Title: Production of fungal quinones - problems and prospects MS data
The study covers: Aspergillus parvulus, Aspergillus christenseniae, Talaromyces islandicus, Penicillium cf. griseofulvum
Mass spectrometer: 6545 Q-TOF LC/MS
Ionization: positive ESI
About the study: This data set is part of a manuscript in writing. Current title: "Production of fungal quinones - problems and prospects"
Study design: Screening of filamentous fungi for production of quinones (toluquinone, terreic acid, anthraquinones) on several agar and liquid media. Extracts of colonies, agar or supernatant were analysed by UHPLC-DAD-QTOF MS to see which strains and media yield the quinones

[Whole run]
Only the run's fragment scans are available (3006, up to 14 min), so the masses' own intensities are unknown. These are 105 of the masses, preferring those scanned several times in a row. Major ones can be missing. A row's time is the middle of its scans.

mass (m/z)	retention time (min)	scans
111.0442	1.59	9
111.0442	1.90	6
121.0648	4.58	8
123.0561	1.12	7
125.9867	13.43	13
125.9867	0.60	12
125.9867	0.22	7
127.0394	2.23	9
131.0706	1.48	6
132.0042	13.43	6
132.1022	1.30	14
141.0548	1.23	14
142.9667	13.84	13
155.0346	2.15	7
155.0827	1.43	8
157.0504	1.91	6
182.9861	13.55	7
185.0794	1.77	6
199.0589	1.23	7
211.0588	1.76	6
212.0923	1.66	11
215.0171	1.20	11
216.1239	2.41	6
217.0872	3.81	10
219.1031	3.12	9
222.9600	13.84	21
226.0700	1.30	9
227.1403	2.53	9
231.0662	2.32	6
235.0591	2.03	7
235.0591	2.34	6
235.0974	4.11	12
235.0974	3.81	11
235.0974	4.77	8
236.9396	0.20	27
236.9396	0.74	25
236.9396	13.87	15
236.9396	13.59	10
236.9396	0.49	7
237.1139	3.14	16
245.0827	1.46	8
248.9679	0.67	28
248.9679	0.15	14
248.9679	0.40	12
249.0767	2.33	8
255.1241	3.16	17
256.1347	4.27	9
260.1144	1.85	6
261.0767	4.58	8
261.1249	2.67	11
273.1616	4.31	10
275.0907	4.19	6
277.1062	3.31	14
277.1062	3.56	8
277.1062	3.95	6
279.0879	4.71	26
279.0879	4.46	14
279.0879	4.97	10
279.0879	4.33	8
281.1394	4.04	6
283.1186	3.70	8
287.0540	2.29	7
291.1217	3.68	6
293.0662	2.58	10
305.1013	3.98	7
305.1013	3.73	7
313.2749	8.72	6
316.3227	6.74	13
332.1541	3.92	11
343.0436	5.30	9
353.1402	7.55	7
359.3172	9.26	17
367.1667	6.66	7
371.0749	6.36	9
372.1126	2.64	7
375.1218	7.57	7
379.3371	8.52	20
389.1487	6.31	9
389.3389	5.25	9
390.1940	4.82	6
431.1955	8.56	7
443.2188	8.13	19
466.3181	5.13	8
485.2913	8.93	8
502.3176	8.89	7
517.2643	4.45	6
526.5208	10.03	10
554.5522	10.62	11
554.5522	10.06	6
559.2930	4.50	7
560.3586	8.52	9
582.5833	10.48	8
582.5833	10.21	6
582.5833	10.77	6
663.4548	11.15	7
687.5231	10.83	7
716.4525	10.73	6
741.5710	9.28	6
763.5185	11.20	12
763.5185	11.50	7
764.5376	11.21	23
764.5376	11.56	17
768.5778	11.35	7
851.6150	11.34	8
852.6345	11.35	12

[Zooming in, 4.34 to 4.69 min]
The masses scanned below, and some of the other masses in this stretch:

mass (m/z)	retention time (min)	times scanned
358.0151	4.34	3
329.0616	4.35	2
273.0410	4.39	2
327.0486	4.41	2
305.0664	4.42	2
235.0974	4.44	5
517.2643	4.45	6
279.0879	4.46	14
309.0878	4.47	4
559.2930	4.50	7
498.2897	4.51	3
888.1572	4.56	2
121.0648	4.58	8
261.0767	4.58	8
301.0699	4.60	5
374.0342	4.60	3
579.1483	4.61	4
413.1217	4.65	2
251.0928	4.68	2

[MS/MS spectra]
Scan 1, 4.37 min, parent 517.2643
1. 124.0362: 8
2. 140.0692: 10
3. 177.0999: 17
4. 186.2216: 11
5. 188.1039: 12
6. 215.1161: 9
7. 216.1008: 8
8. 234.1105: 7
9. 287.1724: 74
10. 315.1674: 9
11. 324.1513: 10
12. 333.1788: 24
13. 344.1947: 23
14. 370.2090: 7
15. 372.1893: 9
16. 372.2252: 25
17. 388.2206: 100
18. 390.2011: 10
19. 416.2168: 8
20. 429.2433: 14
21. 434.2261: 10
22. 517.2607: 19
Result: Tentative composition C24H38N4NaO7+. Estimated probability 0.50.
Annotated peaks:
- 124.0362 = C4H7NNaO2+
- 140.0692 = C7H10NO2+
- 177.0999 = C8H14N2NaO+
- 186.2216 = C12H28N+
- 188.1039 = C10H15NNaO+
- 215.1161 = C13H15N2O+
- 216.1008 = C13H14NO2+
- 324.1513 = C13H23N3NaO5+
- 517.2607 = C24H38N4NaO7+ (precursor)

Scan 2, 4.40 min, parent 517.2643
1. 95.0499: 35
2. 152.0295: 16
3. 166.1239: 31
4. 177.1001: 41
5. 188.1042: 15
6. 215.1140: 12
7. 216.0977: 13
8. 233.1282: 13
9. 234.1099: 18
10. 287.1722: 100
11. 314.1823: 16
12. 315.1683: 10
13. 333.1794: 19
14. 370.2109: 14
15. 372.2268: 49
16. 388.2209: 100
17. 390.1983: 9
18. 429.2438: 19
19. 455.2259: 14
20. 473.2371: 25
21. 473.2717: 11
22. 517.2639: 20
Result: Tentative composition C24H38N4NaO7+. Estimated probability 0.50.
Annotated peaks:
- 177.1001 = C8H14N2NaO+
- 188.1042 = C10H15NNaO+
- 234.1099 = C11H17NNaO3+
- 314.1823 = C16H25N3NaO2+
- 429.2438 = C21H34N4NaO4+
- 473.2717 = C23H38N4NaO5+
- 517.2639 = C24H38N4NaO7+ (precursor)

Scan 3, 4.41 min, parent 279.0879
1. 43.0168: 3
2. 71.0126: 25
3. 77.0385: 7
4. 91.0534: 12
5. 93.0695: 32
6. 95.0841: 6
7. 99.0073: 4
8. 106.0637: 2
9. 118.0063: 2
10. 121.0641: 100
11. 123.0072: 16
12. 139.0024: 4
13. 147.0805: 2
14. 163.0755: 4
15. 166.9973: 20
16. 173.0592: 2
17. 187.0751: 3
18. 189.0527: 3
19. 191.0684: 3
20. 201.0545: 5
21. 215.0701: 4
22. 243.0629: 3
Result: Likely formula C14H14O6 ([M+H]+, ion C14H15O6+). Estimated probability 0.84.
Annotated peaks:
- 71.0126 = C3H3O2+
- 77.0385 = C6H5+
- 91.0534 = C7H7+
- 93.0695 = C7H9+
- 95.0841 = C7H11+
- 121.0641 = C8H9O+
- 163.0755 = C10H11O2+
- 201.0545 = C12H9O3+

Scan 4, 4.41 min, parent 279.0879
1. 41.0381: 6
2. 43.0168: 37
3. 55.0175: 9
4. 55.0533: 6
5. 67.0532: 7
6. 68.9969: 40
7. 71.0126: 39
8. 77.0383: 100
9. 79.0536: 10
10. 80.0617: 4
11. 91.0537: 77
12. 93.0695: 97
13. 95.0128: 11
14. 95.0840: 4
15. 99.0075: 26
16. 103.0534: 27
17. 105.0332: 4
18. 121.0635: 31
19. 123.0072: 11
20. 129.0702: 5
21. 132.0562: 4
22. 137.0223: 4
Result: Likely formula C14H14O6 ([M+H]+, ion C14H15O6+). Estimated probability 0.77.
Annotated peaks:
- 41.0381 = C3H5+
- 43.0168 = C2H3O+
- 55.0175 = C3H3O+
- 55.0533 = C4H7+
- 67.0532 = C5H7+
- 68.9969 = C3HO2+
- 71.0126 = C3H3O2+
- 77.0383 = C6H5+
- 79.0536 = C6H7+
- 91.0537 = C7H7+
- 93.0695 = C7H9+
- 95.0128 = C5H3O2+
- 99.0075 = C4H3O3+
- 103.0534 = C8H7+
- 105.0332 = C7H5O+
- 121.0635 = C8H9O+
- 129.0702 = C10H9+
- 137.0223 = C7H5O3+

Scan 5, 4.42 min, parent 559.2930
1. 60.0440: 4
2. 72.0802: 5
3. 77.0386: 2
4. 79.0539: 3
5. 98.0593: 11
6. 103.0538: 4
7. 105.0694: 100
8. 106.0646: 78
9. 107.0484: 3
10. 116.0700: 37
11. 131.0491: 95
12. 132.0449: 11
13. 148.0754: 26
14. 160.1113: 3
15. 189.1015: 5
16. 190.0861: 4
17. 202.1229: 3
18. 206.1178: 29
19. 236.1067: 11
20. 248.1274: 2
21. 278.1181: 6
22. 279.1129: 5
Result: Tentative composition C32H39N4O5+. Estimated probability 0.73.
Annotated peaks:
- 72.0802 = C4H10N+
- 98.0593 = C5H8NO+
- 103.0538 = C8H7+
- 105.0694 = C8H9+
- 106.0646 = C7H8N+
- 116.0700 = C5H10NO2+
- 131.0491 = C9H7O+
- 132.0449 = C8H6NO+
- 148.0754 = C9H10NO+
- 189.1015 = C11H13N2O+
- 206.1178 = C12H16NO2+
- 236.1067 = C16H14NO+
- 278.1181 = C18H16NO2+
- 279.1129 = C17H15N2O2+

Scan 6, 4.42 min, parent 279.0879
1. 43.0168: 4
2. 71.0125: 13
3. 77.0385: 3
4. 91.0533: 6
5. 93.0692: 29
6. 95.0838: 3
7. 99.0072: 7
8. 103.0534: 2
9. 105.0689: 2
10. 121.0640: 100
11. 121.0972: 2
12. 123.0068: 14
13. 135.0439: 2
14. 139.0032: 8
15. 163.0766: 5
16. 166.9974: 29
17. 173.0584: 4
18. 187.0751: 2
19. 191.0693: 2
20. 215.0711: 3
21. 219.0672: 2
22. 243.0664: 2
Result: Likely formula C14H14O6 ([M+H]+, ion C14H15O6+). Estimated probability 0.83.
Annotated peaks:
- 43.0168 = C2H3O+
- 71.0125 = C3H3O2+
- 91.0533 = C7H7+
- 93.0692 = C7H9+
- 99.0072 = C4H3O3+
- 121.0640 = C8H9O+
- 173.0584 = C11H9O2+

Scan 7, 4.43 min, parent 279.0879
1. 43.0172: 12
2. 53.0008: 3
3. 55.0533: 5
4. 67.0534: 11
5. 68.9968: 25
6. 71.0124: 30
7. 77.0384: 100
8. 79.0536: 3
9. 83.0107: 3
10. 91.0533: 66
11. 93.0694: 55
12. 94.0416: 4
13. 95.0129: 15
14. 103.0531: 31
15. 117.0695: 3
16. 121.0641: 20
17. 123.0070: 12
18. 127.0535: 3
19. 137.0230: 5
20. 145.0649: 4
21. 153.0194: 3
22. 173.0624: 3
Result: Likely formula C14H14O6 ([M+H]+, ion C14H15O6+). Estimated probability 0.77.
Annotated peaks:
- 43.0172 = C2H3O+
- 55.0533 = C4H7+
- 67.0534 = C5H7+
- 68.9968 = C3HO2+
- 71.0124 = C3H3O2+
- 77.0384 = C6H5+
- 91.0533 = C7H7+
- 93.0694 = C7H9+
- 95.0129 = C5H3O2+
- 103.0531 = C8H7+
- 121.0641 = C8H9O+
- 137.0230 = C7H5O3+

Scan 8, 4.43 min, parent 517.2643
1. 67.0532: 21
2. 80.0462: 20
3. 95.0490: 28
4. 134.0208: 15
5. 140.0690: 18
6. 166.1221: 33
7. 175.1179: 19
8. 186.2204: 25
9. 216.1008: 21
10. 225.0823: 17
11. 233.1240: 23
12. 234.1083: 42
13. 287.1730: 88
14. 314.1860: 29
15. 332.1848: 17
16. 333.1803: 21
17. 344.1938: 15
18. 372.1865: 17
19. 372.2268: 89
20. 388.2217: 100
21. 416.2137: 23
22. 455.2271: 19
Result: Small ions: 67.0532 C5H7+.

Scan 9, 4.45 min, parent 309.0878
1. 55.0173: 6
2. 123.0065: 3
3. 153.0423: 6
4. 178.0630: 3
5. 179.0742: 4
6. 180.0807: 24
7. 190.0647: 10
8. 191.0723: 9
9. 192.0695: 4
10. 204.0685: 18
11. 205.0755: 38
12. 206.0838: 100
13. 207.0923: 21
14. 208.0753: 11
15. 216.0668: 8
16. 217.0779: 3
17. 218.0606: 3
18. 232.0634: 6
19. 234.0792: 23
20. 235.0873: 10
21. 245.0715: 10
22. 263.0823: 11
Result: Likely formula C17H12N2O4 ([M+H]+, ion C17H13N2O4+). Estimated probability 0.98.
Annotated peaks:
- 55.0173 = C3H3O+
- 180.0807 = C13H10N+
- 190.0647 = C14H8N+
- 204.0685 = C14H8N2+•
- 205.0755 = C14H9N2+
- 206.0838 = C14H10N2+•
- 207.0923 = C14H11N2+
- 208.0753 = C14H10NO+
- 234.0792 = C15H10N2O+•
- 245.0715 = C16H9N2O+
Possible structures for C17H12N2O4 [M+H]+ (probability):
- 47% Flazin, O=C(O)c1cc2c([nH]c3ccccc32)c(-c2ccc(CO)o2)n1
- 8% O=C1c2ccncc2-c2[nH]c(=O)c3cc(CO)c(CO)cc3c21
- 7% O=C1c2ncccc2-c2[nH]c(=O)c3cc(CO)c(CO)cc3c21
- 6% O=C1c2cnccc2-c2[nH]c(=O)c3cc(CO)c(CO)cc3c21
- 3% Cc1c(C(=O)O)cc2n(c1=O)C(O)c1cc3ccccc3nc1-2 (in silico)
- 29% something else

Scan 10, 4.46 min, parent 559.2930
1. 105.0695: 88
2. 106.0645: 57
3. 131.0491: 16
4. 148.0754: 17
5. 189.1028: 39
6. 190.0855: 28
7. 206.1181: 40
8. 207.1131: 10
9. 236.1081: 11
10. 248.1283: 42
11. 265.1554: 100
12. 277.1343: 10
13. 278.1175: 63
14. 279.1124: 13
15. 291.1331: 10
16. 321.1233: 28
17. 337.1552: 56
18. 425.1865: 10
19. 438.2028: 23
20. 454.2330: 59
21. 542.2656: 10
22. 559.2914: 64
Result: Likely formula C32H38N4O5 ([M+H]+, ion C32H39N4O5+). Estimated probability 0.88.
Annotated peaks:
- 105.0695 = C8H9+
- 106.0645 = C7H8N+
- 131.0491 = C9H7O+
- 148.0754 = C9H10NO+
- 189.1028 = C11H13N2O+
- 190.0855 = C11H12NO2+
- 206.1181 = C12H16NO2+
- 207.1131 = C11H15N2O2+
- 248.1283 = C14H18NO3+
- 265.1554 = C14H21N2O3+
- 277.1343 = C18H17N2O+
- 278.1175 = C18H16NO2+
- 279.1124 = C17H15N2O2+
- 291.1331 = C15H19N2O4+
- 321.1233 = C19H17N2O3+
- 542.2656 = C32H36N3O5+
- 559.2914 = C32H39N4O5+ (precursor)
Possible structures for C32H38N4O5 [M+H]+ (probability):
- 20% CC(C)C(NC(=O)CC(NC(=O)CC(NC(=O)CC(N)c1ccccc1)c1ccccc1)c1ccccc1)C(=O)O (in silico)
- 80% something else

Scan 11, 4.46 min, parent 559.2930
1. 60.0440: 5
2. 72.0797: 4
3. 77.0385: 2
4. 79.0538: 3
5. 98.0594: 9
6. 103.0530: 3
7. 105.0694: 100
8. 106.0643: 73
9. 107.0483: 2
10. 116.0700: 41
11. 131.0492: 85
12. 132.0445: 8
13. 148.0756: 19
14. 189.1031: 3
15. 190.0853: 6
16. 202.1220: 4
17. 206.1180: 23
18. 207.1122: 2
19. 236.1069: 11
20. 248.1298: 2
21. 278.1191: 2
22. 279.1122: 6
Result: Tentative composition C32H39N4O5+. Estimated probability 0.73.
Annotated peaks:
- 60.0440 = C2H6NO+
- 72.0797 = C4H10N+
- 98.0594 = C5H8NO+
- 105.0694 = C8H9+
- 106.0643 = C7H8N+
- 116.0700 = C5H10NO2+
- 131.0492 = C9H7O+
- 132.0445 = C8H6NO+
- 148.0756 = C9H10NO+
- 190.0853 = C11H12NO2+
- 206.1180 = C12H16NO2+
- 236.1069 = C16H14NO+
- 279.1122 = C17H15N2O2+

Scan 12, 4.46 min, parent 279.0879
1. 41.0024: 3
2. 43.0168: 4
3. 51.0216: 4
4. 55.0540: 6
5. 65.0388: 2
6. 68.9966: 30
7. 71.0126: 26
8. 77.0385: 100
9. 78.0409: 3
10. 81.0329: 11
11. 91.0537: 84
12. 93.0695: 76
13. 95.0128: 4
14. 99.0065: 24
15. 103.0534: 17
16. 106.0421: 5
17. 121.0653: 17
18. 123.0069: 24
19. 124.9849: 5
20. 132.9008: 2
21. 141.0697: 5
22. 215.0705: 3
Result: Likely formula C14H14O6 ([M+H]+, ion C14H15O6+). Estimated probability 0.77.
Annotated peaks:
- 55.0540 = C4H7+
- 68.9966 = C3HO2+
- 71.0126 = C3H3O2+
- 77.0385 = C6H5+
- 81.0329 = C5H5O+
- 91.0537 = C7H7+
- 93.0695 = C7H9+
- 99.0065 = C4H3O3+
- 103.0534 = C8H7+
- 121.0653 = C8H9O+
- 141.0697 = C11H9+

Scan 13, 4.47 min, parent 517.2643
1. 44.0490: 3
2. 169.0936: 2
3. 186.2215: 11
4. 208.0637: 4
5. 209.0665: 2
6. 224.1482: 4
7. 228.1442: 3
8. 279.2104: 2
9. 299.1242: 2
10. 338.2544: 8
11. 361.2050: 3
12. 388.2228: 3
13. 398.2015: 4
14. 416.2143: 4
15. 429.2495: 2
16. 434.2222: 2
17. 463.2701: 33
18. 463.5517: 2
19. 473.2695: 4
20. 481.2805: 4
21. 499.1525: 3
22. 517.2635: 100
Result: Tentative composition C21H37N6O9+. This spectrum alone may not be enough to confirm it. Estimated probability 0.68.
Annotated peaks:
- 44.0490 = C2H6N+
- 186.2215 = C12H28N+
- 208.0637 = C13H8N2O+•
- 209.0665 = C8H9N4O3+
- 228.1442 = C9H18N5O2+
- 299.1242 = C13H19N2O6+
- 398.2015 = C17H28N5O6+
- 416.2143 = C17H30N5O7+
- 434.2222 = C17H32N5O8+
- 473.2695 = C20H37N6O7+
- 517.2635 = C21H37N6O9+ (precursor)

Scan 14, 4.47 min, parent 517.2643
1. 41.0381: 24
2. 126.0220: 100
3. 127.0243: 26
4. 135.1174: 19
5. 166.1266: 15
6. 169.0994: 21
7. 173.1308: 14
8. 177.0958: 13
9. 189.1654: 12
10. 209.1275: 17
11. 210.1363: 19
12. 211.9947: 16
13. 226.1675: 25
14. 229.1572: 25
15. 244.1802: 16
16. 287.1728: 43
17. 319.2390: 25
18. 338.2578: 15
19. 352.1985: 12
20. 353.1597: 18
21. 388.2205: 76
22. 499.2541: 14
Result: Neutral losses: C5H7NO3 to 388.2205. Small ions: 41.0381 C3H5+. Ranked ion formulas (unconfirmed): C27H35F2N4O4+, score 0.10.

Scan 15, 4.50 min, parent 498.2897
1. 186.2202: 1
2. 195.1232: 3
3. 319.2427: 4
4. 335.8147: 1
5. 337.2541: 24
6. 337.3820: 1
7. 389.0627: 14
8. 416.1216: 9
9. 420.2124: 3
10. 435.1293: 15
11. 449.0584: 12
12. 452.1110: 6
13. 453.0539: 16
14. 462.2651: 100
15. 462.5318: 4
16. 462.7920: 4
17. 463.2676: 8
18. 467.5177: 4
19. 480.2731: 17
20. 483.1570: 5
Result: Likely formula C26H43NO6S ([M+H]+, ion C26H44NO6S+). Estimated probability 0.78. Likely class: Steroids and steroid derivatives.
Annotated peaks:
- 337.2541 = C21H37OS+
- 462.2651 = C26H40NO4S+
- 480.2731 = C26H42NO5S+

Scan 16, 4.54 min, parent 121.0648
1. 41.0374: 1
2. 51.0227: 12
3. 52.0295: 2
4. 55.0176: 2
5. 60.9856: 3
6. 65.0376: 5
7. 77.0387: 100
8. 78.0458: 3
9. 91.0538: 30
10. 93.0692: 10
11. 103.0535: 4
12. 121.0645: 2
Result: Composition C8H9O+; not identified further. Estimated probability 1.00.
Annotated peaks:
- 51.0227 = C4H3+
- 65.0376 = C5H5+
- 77.0387 = C6H5+
- 91.0538 = C7H7+
- 93.0692 = C7H9+
- 121.0645 = C8H9O+ (precursor)

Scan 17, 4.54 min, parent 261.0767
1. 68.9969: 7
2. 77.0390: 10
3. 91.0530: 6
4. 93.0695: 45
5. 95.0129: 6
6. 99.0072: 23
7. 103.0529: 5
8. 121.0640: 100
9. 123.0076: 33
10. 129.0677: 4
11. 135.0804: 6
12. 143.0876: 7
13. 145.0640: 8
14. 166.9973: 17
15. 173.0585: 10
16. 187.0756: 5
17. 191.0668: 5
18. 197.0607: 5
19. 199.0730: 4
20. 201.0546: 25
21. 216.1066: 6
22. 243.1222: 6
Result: Composition C14H13O5+; not identified further. Estimated probability 0.99.
Annotated peaks:
- 68.9969 = C3HO2+
- 77.0390 = C6H5+
- 91.0530 = C7H7+
- 93.0695 = C7H9+
- 95.0129 = C5H3O2+
- 99.0072 = C4H3O3+
- 103.0529 = C8H7+
- 121.0640 = C8H9O+
- 145.0640 = C10H9O+
- 173.0585 = C11H9O2+
- 187.0756 = C12H11O2+
- 201.0546 = C12H9O3+

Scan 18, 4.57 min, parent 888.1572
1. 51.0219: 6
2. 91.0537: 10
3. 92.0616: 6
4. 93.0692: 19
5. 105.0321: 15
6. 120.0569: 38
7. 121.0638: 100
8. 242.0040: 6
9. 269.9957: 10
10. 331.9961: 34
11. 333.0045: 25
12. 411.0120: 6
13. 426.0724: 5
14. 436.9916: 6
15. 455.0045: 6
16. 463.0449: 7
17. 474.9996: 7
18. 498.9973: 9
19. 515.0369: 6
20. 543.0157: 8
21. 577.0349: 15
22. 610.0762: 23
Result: Small ions: 93.0692 C7H9+, 91.0537 C7H7+.

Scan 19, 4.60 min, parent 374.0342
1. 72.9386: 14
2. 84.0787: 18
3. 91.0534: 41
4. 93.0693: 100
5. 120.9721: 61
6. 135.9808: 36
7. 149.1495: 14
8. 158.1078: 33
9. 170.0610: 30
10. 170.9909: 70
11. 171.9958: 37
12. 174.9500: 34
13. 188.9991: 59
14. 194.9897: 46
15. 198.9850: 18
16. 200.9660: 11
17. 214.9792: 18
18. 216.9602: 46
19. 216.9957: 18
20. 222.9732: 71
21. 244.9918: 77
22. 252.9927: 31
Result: Tentative composition C14H14N3NaO4PS+. Estimated probability 0.57.
Annotated peaks:
- 91.0534 = C7H7+
- 93.0693 = C7H9+
- 120.9721 = C4H2NaOS+
- 158.1078 = C12H14+•

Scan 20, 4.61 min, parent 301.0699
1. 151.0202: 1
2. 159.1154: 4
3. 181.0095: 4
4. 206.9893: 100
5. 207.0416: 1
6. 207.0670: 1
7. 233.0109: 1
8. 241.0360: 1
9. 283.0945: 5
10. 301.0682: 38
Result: Tentative composition C14H14NaO6+. Another ion of the same compound would help confirm this. Estimated probability 0.57.
Annotated peaks:
- 206.9893 = C7H4NaO6+
- 301.0682 = C14H14NaO6+ (precursor)

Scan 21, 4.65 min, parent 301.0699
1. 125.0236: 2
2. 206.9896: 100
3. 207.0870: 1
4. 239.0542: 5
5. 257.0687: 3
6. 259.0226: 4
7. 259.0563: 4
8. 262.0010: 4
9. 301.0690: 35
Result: Tentative composition C14H14NaO6+. Another ion of the same compound would help confirm this. Estimated probability 0.87.
Annotated peaks:
- 206.9896 = C7H4NaO6+
- 239.0542 = C11H11O6+
- 301.0690 = C14H14NaO6+ (precursor)

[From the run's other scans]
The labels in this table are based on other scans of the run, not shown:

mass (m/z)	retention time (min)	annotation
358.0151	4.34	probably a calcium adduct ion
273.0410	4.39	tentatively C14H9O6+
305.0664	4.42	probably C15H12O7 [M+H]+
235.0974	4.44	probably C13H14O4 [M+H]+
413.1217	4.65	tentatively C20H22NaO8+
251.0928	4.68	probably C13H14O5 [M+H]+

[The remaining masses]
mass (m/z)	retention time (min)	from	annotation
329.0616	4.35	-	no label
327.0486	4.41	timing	probably [M+Na]+ of the molecule that gives 305.0664 (C15H12O7)
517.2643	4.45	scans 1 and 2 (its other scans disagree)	tentatively C24H38N4NaO7+
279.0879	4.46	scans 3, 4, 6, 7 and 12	probably C14H14O6 [M+H]+
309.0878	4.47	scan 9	probably C17H12N2O4 [M+H]+
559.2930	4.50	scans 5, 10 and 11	probably C32H38N4O5 [M+H]+
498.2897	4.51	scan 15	probably C26H43NO6S [M+H]+
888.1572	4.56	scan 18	no label
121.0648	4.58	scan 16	C8H9O+
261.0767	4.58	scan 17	C14H13O5+
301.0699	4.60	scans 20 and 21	tentatively C14H14NaO6+
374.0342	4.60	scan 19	tentatively C14H14N3NaO4PS+
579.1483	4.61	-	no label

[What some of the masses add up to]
- At 4.42 min, 2 masses probably come from one molecule, C15H12O7: 305.0664 [M+H]+ and 327.0486 [M+Na]+.